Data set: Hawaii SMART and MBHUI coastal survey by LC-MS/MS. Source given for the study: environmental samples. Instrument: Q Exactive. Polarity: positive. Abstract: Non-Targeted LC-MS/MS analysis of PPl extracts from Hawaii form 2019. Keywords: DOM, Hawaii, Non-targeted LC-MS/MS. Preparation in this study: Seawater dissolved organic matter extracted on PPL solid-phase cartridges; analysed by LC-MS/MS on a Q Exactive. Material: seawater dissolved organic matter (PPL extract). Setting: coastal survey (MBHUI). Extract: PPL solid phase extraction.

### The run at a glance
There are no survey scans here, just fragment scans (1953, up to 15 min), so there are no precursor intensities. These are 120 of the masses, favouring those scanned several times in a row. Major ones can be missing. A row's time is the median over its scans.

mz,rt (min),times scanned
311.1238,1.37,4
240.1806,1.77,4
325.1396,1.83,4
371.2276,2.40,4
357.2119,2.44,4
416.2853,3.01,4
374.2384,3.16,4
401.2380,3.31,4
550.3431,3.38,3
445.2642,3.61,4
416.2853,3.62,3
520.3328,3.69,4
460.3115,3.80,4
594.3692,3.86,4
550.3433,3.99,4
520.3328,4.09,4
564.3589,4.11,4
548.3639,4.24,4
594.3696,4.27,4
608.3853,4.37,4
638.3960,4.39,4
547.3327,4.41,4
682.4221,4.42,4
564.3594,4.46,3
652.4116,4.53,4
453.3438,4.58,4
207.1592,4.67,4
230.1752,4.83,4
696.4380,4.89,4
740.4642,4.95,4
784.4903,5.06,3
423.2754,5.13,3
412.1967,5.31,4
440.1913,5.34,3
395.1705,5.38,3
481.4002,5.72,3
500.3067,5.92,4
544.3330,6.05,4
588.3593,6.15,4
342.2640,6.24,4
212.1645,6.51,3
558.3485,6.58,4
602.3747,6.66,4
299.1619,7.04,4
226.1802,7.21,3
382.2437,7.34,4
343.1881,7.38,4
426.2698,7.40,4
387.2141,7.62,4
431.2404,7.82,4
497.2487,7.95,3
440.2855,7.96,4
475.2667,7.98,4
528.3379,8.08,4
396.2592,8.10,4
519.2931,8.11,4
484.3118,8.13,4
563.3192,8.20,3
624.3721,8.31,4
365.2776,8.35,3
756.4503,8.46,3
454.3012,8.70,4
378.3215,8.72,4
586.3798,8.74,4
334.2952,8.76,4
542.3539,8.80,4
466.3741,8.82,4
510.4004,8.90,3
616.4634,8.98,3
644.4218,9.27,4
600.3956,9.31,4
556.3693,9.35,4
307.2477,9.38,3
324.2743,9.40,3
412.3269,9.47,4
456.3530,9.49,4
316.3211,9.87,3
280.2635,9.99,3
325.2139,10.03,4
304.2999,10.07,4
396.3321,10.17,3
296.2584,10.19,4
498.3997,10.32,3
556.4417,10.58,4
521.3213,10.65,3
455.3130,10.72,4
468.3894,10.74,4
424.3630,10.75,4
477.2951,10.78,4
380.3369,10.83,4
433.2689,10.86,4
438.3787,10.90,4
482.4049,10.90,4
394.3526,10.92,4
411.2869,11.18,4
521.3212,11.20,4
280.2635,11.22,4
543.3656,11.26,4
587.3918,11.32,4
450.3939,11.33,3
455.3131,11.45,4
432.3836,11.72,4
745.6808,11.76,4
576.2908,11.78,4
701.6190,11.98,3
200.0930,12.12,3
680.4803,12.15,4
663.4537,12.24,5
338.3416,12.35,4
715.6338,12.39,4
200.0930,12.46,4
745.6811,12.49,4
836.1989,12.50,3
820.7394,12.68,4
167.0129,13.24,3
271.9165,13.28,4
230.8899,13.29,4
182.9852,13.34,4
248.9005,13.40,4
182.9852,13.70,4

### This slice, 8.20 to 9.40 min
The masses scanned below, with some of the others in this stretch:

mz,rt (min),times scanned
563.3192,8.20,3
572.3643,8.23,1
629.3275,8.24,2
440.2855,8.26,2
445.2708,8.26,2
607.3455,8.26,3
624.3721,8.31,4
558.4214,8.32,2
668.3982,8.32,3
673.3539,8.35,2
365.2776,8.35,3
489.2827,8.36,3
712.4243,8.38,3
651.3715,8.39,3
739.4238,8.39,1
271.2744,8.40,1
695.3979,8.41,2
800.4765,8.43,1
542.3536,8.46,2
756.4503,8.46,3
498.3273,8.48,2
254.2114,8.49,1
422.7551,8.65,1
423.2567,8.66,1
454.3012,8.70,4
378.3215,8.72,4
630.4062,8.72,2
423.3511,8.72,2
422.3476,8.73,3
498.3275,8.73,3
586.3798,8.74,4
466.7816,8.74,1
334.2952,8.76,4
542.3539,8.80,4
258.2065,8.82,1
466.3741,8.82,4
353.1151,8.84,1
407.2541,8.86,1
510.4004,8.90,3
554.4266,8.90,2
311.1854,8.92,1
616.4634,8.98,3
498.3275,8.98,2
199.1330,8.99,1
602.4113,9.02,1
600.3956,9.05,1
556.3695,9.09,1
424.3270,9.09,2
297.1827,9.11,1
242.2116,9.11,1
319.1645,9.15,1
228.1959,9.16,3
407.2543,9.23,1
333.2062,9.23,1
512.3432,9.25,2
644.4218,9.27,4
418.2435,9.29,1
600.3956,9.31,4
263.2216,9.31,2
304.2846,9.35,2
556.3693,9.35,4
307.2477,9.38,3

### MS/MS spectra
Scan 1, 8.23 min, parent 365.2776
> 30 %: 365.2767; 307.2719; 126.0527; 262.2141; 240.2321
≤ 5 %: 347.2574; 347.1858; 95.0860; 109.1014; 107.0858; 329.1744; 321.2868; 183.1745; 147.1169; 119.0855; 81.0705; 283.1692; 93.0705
The ion is C19H38N2NaO3+. (p = 0.98).
Fragment ions:
m/z 126.0527 C4H9NNaO2+
m/z 240.2321 C15H30NO+
m/z 262.2141 C15H29NNaO+
m/z 365.2767 precursor

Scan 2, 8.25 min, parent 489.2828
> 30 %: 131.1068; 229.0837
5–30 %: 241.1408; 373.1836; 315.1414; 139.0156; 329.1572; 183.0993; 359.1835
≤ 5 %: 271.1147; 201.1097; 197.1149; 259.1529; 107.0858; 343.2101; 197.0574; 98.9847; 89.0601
Likely formula C21H45O10P ([M+H]+, ion C21H46O10P+). (p = 0.85). Likely class: Organic phosphoric acids and derivatives. This scan alone may not settle the call.
Possible structures for C21H45O10P [M+H]+ (probability):
tris[3-(3-methoxypropoxy)propyl] phosphate, COCCCOCCCOP(=O)(OCCCOCCCOC)OCCCOCCCOC (17%)
COCC(C)OCC(C)OP(=O)(OC(C)COC(C)COC)OC(C)COC(C)COC (in silico) (5%)
tris[1-(1-methoxypropoxy)propyl] phosphate, CCC(OC)OC(CC)OP(=O)(OC(CC)OC(CC)OC)OC(CC)OC(CC)OC (3%)
other (75%)
Fragment ions:
m/z 131.1068 C7H15O2+
m/z 139.0156 C3H8O4P+
m/z 229.0837 C7H18O6P+
m/z 359.1835 C14H32O8P+

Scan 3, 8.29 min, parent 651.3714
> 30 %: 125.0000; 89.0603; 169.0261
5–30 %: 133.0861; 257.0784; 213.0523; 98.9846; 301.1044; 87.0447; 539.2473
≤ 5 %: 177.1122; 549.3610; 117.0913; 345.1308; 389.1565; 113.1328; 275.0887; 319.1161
By mass alone: 89.0603 C4H9O2+, 87.0447 C4H7O2+. Possible markers: 89.0603 (polyethylene glycol unit). Tentative formulas, best first: C33H56NaO11+ 0.36.

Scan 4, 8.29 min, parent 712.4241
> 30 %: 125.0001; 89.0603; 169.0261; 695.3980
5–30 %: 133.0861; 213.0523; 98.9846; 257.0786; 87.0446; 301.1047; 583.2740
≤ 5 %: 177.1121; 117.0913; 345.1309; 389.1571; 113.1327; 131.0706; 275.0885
Tentative formulas, best first: C35H63NNaO12+ 0.57. The first would be C35H63NO12 as [M+Na]+. Under C35H63NNaO12+: peaks explained: 695.3980 C35H60NaO12+, 583.2740 C27H44NaO12+, 177.1121 C8H17O4+, 117.0913 C6H13O2+, 89.0603 C4H9O2+, 87.0446 C4H7O2+.

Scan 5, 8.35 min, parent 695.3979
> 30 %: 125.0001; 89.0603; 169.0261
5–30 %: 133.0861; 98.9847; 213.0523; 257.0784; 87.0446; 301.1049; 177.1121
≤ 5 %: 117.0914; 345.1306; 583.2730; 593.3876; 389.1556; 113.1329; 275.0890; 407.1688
By mass alone: 89.0603 C4H9O2+, 87.0446 C4H7O2+. Possible markers: 89.0603 (polyethylene glycol unit). Tentative formulas, best first: C35H60NaO12+ 0.23.

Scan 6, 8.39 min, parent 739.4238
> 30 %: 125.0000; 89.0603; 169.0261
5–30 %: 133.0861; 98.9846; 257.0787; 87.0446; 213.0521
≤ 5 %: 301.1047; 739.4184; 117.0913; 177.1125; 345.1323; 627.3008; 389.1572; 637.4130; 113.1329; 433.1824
By mass alone: 89.0603 C4H9O2+, 87.0446 C4H7O2+. Possible markers: 89.0603 (polyethylene glycol unit).

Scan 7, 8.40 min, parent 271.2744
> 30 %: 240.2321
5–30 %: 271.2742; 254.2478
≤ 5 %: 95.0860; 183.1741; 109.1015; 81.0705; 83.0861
Tentatively N-[3-(methylamino)propyl]dodecanamide, CCCCCCCCCCCC(=O)NCCCNC or a related isomer (C16H34N2O, [M+H]+). (p = 0.67).
Fragment ions:
m/z 240.2321 C15H30NO+ (CH5N lost)
m/z 254.2478 C16H32NO+ (NH3 lost)
m/z 271.2742 precursor

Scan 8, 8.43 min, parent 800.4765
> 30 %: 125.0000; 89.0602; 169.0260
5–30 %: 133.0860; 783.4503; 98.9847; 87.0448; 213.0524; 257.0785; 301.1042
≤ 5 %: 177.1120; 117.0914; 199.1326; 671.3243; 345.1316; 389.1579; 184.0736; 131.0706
By mass alone: 89.0602 C4H9O2+, 87.0448 C4H7O2+. Possible markers: 89.0602 (polyethylene glycol unit).

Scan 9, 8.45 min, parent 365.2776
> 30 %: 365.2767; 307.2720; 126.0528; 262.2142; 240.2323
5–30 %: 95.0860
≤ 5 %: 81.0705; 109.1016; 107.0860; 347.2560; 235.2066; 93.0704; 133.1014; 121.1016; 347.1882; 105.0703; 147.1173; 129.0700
Lauramidopropyl betaine, CCCCCCCCCCCC(=O)NCCC[N+](C)(C)CC(=O)[O-] or a close isomer (C19H38N2O3, [M+Na]+). (p = 0.91).
Fragment ions:
m/z 81.0705 C6H9+
m/z 95.0860 C7H11+
m/z 107.0860 C8H11+
m/z 109.1016 C8H13+
m/z 126.0528 C4H9NNaO2+
m/z 240.2323 C15H30NO+
m/z 262.2142 C15H29NNaO+
m/z 307.2720 C17H36N2NaO+ (C2H2O2 lost)
m/z 365.2767 precursor

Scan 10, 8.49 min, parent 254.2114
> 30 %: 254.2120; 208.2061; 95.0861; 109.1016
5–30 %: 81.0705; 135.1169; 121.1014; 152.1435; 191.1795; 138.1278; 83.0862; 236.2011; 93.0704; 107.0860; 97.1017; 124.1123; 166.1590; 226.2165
The ion is C15H28NO2+. (p = 0.99).
Fragment ions:
m/z 81.0705 C6H9+
m/z 83.0862 C6H11+
m/z 93.0704 C7H9+
m/z 95.0861 C7H11+
m/z 97.1017 C7H13+
m/z 107.0860 C8H11+
m/z 109.1016 C8H13+
m/z 121.1014 C9H13+
m/z 124.1123 C8H14N+
m/z 135.1169 C10H15+
m/z 138.1278 C9H16N+
m/z 152.1435 C10H18N+
m/z 166.1590 C11H20N+ (C4H8O2 lost)
m/z 191.1795 C14H23+ (CH5NO2 lost)
m/z 208.2061 C14H26N+ (CH2O2 lost)
m/z 226.2165 C14H28NO+ (CO lost)
m/z 236.2011 C15H26NO+ (H2O lost)
m/z 254.2120 precursor

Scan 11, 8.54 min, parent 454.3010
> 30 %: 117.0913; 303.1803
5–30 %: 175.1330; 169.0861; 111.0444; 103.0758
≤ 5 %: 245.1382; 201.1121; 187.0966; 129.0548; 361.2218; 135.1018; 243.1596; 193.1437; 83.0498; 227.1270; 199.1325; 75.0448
Likely formula C21H40O9 ([M+NH4]+, ion C21H44NO9+). (p = 0.98).
Fragment ions:
m/z 103.0758 C5H11O2+
m/z 111.0444 C6H7O2+
m/z 117.0913 C6H13O2+
m/z 169.0861 C9H13O3+
m/z 175.1330 C9H19O3+
m/z 245.1382 C12H21O5+

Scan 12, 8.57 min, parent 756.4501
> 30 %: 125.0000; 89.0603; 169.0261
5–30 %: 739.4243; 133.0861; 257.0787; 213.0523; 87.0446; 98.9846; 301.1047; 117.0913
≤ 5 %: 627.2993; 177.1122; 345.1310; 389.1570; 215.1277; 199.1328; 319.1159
Neutral losses: NH3 to 739.4243. Tentative formulas, best first: C37H67NNaO13+ 0.55. The first would be C37H67NO13 as [M+Na]+. Under C37H67NNaO13+: fragment formulas: 739.4243 C37H64NaO13+, 627.2993 C29H48NaO13+, 177.1122 C8H17O4+, 117.0913 C6H13O2+, 89.0603 C4H9O2+, 87.0446 C4H7O2+.

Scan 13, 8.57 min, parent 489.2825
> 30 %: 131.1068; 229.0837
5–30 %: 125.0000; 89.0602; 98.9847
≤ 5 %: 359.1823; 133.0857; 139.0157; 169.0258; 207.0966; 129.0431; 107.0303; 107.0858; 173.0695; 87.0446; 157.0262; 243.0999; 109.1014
Likely formula C21H45O10P ([M+H]+, ion C21H46O10P+). (p = 0.88).
Possible structures for C21H45O10P [M+H]+ (probability):
tris[3-(3-methoxypropoxy)propyl] phosphate, COCCCOCCCOP(=O)(OCCCOCCCOC)OCCCOCCCOC (20%)
COCC(C)OCC(C)OP(=O)(OC(C)COC(C)COC)OC(C)COC(C)COC (in silico) (6%)
tris[1-(1-methoxypropoxy)propyl] phosphate, CCC(OC)OC(CC)OP(=O)(OC(CC)OC(CC)OC)OC(CC)OC(CC)OC (4%)
other (70%)
Fragment ions:
m/z 89.0602 C4H9O2+
m/z 98.9847 H4O4P+
m/z 125.0000 C2H6O4P+
m/z 131.1068 C7H15O2+
m/z 139.0157 C3H8O4P+
m/z 229.0837 C7H18O6P+

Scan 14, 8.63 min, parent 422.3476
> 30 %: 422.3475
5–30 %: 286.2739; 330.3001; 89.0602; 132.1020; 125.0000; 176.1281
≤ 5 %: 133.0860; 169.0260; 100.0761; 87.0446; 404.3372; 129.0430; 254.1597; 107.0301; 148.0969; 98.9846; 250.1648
The ion is C22H48NO6+.

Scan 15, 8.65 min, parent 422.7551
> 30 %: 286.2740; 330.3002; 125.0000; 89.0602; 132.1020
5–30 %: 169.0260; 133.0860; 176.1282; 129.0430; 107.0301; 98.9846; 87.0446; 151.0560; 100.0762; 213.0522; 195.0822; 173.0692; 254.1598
By mass alone: 132.1020 C6H14NO2+, 100.0762 C5H10NO+, 89.0602 C4H9O2+, 87.0446 C4H7O2+. Possible markers: 89.0602 (polyethylene glycol unit).

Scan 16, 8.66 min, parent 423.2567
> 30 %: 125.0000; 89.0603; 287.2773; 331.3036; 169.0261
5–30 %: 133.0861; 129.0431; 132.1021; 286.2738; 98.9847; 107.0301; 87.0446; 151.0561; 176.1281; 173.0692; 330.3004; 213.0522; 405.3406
By mass alone: 132.1021 C6H14NO2+, 89.0603 C4H9O2+, 87.0446 C4H7O2+. Possible markers: 89.0603 (polyethylene glycol unit).

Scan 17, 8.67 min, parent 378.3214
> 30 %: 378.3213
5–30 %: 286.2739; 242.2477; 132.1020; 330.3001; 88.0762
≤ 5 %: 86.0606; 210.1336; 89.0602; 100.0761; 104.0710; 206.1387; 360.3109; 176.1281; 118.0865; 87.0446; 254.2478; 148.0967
Likely formula C20H44NO5 ([M]+, ion C20H44NO5+). (p = 0.81).
Possible structures for C20H44NO5 [M]+ (probability):
CCCCCCCCCCCC[N+](CCO)(CC(O)CO)CC(O)CO (in silico) (16%)
other (84%)
Fragment ions:
m/z 86.0606 C4H8NO+
m/z 87.0446 C4H7O2+
m/z 88.0762 C4H10NO+
m/z 100.0761 C5H10NO+
m/z 104.0710 C4H10NO2+
m/z 118.0865 C5H12NO2+
m/z 132.1020 C6H14NO2+
m/z 176.1281 C8H18NO3+
m/z 206.1387 C9H20NO4+
m/z 210.1336 C8H20NO5+
m/z 242.2477 C15H32NO+
m/z 360.3109 C20H42NO4+ (H2O lost)
m/z 378.3213 precursor

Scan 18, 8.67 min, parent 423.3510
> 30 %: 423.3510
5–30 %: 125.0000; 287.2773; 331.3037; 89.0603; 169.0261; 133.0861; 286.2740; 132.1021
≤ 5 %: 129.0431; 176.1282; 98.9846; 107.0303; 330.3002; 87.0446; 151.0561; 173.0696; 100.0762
Tentative composition C22H48NO6+. The selected precursor is its M+1 isotope peak.

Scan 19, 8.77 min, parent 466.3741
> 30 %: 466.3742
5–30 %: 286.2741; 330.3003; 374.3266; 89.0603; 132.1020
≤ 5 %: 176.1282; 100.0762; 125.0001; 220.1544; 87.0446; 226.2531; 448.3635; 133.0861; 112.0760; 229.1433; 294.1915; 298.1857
The ion is C24H52NO7+. (p = 0.91).
Fragment ions:
m/z 87.0446 C4H7O2+
m/z 100.0762 C5H10NO+
m/z 112.0760 C6H10NO+
m/z 132.1020 C6H14NO2+
m/z 176.1282 C8H18NO3+
m/z 220.1544 C10H22NO4+
m/z 226.2531 C15H32N+
m/z 229.1433 C12H21O4+
m/z 286.2741 C17H36NO2+
m/z 294.1915 C13H28NO6+
m/z 330.3003 C19H40NO3+
m/z 374.3266 C21H44NO4+ (C3H8O3 lost)
m/z 448.3635 C24H50NO6+ (H2O lost)
m/z 466.3742 precursor

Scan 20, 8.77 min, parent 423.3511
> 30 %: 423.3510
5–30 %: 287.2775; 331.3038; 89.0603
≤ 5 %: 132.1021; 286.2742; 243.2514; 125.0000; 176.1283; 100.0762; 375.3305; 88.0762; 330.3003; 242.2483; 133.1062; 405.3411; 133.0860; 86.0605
Tentative composition C22H48NO6+. The selected precursor is its M+1 isotope peak.

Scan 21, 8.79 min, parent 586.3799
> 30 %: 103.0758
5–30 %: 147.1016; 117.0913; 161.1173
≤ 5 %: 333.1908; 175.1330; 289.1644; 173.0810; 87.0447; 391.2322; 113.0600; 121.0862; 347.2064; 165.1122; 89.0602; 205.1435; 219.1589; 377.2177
Likely formula C27H52O12 ([M+NH4]+, ion C27H56NO12+). (p = 0.99).
Fragment ions:
m/z 103.0758 C5H11O2+
m/z 117.0913 C6H13O2+
m/z 147.1016 C7H15O3+
m/z 161.1173 C8H17O3+

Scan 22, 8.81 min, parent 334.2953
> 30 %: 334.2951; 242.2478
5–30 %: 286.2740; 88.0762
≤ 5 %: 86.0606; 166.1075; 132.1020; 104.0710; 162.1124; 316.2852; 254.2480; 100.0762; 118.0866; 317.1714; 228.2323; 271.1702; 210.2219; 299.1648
The ion is C18H40NO4+. (p = 0.99).
Fragment ions:
m/z 86.0606 C4H8NO+
m/z 88.0762 C4H10NO+
m/z 104.0710 C4H10NO2+
m/z 132.1020 C6H14NO2+
m/z 162.1124 C7H16NO3+
m/z 166.1075 C6H16NO4+
m/z 242.2478 C15H32NO+ (C3H8O3 lost)
m/z 286.2740 C17H36NO2+ (CH4O2 lost)
m/z 316.2852 C18H38NO3+ (H2O lost)
m/z 334.2951 precursor

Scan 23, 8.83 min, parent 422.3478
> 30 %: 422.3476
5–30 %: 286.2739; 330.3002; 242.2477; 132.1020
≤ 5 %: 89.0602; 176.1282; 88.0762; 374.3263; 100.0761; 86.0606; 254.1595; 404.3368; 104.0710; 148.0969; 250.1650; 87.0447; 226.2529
The ion is C22H48NO6+.

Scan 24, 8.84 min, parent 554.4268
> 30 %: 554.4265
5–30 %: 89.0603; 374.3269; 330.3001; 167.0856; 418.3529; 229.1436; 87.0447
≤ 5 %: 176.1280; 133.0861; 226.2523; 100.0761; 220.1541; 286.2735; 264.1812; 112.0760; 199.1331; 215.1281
By mass alone: 112.0760 C6H10NO+, 100.0761 C5H10NO+, 89.0603 C4H9O2+, 87.0447 C4H7O2+. Possible markers: 89.0603 (polyethylene glycol unit).

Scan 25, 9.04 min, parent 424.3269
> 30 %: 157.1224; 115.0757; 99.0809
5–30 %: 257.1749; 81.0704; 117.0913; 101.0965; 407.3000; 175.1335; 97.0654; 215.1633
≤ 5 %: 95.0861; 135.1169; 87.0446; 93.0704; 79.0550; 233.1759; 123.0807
Tentatively C=CCOCC(C)OCC(C)OCC(C)OCC(C)OCC(C)OCC(C)O or a related isomer (C21H42O7, [M+NH4]+). (p = 0.50).
Possible structures for C21H42O7 [M+NH4]+ (probability):
C=CCOCC(C)OCC(C)OCC(C)OCC(C)OCC(C)OCC(C)O (41%)
other (59%)
Fragment ions:
m/z 81.0704 C6H9+
m/z 95.0861 C7H11+
m/z 97.0654 C6H9O+
m/z 99.0809 C6H11O+
m/z 101.0965 C6H13O+
m/z 115.0757 C6H11O2+
m/z 117.0913 C6H13O2+
m/z 157.1224 C9H17O2+
m/z 175.1335 C9H19O3+

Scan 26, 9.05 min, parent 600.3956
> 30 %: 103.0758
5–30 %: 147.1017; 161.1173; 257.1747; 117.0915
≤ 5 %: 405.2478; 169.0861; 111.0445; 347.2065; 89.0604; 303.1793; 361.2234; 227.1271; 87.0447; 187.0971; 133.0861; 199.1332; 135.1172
Likely formula C28H54O12 ([M+NH4]+, ion C28H58NO12+). (p = 0.97).
Fragment ions:
m/z 103.0758 C5H11O2+
m/z 117.0915 C6H13O2+
m/z 147.1017 C7H15O3+
m/z 161.1173 C8H17O3+
m/z 169.0861 C9H13O3+
m/z 257.1747 C14H25O4+

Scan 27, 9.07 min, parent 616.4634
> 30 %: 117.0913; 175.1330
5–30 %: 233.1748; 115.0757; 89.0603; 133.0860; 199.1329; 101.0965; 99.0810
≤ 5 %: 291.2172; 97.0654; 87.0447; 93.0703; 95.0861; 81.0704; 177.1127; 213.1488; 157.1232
PPG (10), CC(O)COC(C)COC(C)COC(C)COC(C)COC(C)COC(C)COC(C)COC(C)COC(C)CO or a close isomer (C30H62O11, [M+NH4]+). (p = 0.92).
Possible structures for C30H62O11 [M+NH4]+ (probability):
PPG (10), CC(O)COC(C)COC(C)COC(C)COC(C)COC(C)COC(C)COC(C)COC(C)COC(C)CO (47%)
CC(O)COC(C)COC(C)COC(C)COC(C)COCC(C)OCC(C)OCC(C)OCC(C)OCC(C)O (10%)
other (43%)
Fragment ions:
m/z 89.0603 C4H9O2+
m/z 97.0654 C6H9O+
m/z 99.0810 C6H11O+
m/z 101.0965 C6H13O+
m/z 115.0757 C6H11O2+
m/z 117.0913 C6H13O2+
m/z 175.1330 C9H19O3+
m/z 199.1329 C11H19O3+
m/z 233.1748 C12H25O4+
m/z 291.2172 C15H31O5+

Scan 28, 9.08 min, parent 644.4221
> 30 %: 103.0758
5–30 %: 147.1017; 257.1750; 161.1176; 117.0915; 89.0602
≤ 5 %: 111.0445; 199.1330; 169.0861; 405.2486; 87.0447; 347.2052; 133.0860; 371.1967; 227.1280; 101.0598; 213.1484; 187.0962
Likely formula C30H58O13 ([M+NH4]+, ion C30H62NO13+). (p = 0.94). Likely class: Organooxygen compounds.
Fragment ions:
m/z 89.0602 C4H9O2+
m/z 103.0758 C5H11O2+
m/z 117.0915 C6H13O2+
m/z 147.1017 C7H15O3+
m/z 161.1176 C8H17O3+
m/z 257.1750 C14H25O4+

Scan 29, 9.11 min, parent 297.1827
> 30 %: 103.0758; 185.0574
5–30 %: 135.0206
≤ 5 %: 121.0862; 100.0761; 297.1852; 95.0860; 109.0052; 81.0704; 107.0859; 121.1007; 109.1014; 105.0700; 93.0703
By mass alone: 103.0758 C5H11O2+. Tentative formulas, best first: C13H30O5P+ 0.42.

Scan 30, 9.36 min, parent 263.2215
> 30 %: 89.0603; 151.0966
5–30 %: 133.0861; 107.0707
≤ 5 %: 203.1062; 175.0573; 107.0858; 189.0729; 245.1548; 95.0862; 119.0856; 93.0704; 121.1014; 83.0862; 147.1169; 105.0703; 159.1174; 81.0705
Tentatively 2-[2-(2-octoxyethoxy)ethoxy]ethanol, CCCCCCCCOCCOCCOCCO or a related isomer (C14H30O4, [M+H]+). (p = 0.50). Likely class: Organooxygen compounds.
Possible structures for C14H30O4 [M+H]+ (probability):
2-[2-(2-octoxyethoxy)ethoxy]ethanol, CCCCCCCCOCCOCCOCCO (14%)
other (86%)
Fragment ions:
m/z 107.0707 C4H11O3+
m/z 151.0966 C6H15O4+

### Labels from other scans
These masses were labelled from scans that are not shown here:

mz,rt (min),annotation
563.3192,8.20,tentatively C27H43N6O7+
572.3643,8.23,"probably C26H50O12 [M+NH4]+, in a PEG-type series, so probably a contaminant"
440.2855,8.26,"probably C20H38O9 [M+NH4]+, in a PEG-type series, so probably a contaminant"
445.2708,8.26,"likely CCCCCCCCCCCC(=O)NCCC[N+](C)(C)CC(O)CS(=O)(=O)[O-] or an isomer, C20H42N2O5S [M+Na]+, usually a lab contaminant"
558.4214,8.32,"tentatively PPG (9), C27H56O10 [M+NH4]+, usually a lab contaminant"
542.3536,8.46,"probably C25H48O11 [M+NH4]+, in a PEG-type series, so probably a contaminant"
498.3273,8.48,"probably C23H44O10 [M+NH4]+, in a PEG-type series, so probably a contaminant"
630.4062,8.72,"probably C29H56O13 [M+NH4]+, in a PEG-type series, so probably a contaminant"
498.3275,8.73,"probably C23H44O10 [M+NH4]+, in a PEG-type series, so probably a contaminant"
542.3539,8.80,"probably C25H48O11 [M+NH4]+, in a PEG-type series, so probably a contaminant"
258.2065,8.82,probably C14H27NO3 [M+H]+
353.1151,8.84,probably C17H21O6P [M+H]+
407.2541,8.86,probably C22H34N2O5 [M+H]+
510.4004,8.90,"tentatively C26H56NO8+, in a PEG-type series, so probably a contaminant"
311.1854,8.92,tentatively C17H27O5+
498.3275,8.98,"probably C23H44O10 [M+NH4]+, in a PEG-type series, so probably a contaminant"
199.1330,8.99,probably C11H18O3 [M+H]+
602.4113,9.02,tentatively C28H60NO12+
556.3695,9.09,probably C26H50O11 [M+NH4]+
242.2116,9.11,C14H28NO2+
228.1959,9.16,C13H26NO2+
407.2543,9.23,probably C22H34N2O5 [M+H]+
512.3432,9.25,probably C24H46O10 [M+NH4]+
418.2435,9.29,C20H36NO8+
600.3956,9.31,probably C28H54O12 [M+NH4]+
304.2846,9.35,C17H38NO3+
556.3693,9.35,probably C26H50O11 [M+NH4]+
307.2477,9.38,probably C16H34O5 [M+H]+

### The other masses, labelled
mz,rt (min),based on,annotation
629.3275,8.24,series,"probably a PEG-type polymer or detergent, one of a series 44.026 Da apart in neutral mass"
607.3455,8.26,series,"probably a PEG-type polymer or detergent, one of a series 44.026 Da apart in neutral mass"
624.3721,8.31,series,"probably a PEG-type polymer or detergent, one of a series 44.026 Da apart in neutral mass"
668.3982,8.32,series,"probably a PEG-type polymer or detergent, one of a series 44.026 Da apart in neutral mass"
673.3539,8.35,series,"probably a PEG-type polymer or detergent, one of a series 44.026 Da apart in neutral mass"
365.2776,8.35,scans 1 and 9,"Lauramidopropyl betaine or an isomer, C19H38N2O3 [M+Na]+, usually a lab contaminant"
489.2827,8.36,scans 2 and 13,probably C21H45O10P [M+H]+
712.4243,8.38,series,"probably a PEG-type polymer or detergent, one of a series 44.026 Da apart in neutral mass"
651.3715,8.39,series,"probably a PEG-type polymer or detergent, one of a series 44.026 Da apart in neutral mass"
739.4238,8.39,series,"probably a PEG-type polymer or detergent, one of a series 44.026 Da apart in neutral mass"
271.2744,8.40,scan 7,"tentatively N-[3-(methylamino)propyl]dodecanamide or an isomer, C16H34N2O [M+H]+, usually a lab contaminant"
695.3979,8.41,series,"probably a PEG-type polymer or detergent, one of a series 44.026 Da apart in neutral mass"
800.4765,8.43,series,"probably a PEG-type polymer or detergent, one of a series 44.026 Da apart in neutral mass"
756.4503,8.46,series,"probably a PEG-type polymer or detergent, one of a series 44.026 Da apart in neutral mass"
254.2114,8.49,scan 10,C15H28NO2+
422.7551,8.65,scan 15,no label
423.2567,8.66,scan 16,no label
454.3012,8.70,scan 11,"probably C21H40O9 [M+NH4]+, in a PEG-type series, so probably a contaminant"
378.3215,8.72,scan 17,"probably C20H44NO5 [M]+, in a PEG-type series, so probably a contaminant"
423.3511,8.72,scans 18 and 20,perhaps an isotope peak of C22H48NO6+
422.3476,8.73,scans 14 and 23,"probably C22H48NO6+, in a PEG-type series, so probably a contaminant"
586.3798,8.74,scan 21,"probably C27H52O12 [M+NH4]+, in a PEG-type series, so probably a contaminant"
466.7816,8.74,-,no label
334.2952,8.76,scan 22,"C18H40NO4+, in a PEG-type series, so probably a contaminant"
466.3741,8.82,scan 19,"C24H52NO7+, in a PEG-type series, so probably a contaminant"
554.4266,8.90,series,"probably a PEG-type polymer or detergent, one of a series 44.026 Da apart in neutral mass"
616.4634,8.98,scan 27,"PPG (10) or an isomer, C30H62O11 [M+NH4]+, usually a lab contaminant"
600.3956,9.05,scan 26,probably C28H54O12 [M+NH4]+
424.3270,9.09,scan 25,"tentatively C=CCOCC(C)OCC(C)OCC(C)OCC(C)OCC(C)OCC(C)O or an isomer, C21H42O7 [M+NH4]+, usually a lab contaminant"
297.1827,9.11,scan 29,no label
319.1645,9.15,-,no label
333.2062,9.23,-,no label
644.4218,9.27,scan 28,probably C30H58O13 [M+NH4]+
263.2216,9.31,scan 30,"tentatively 2-[2-(2-octoxyethoxy)ethoxy]ethanol or an isomer, C14H30O4 [M+H]+, usually a lab contaminant"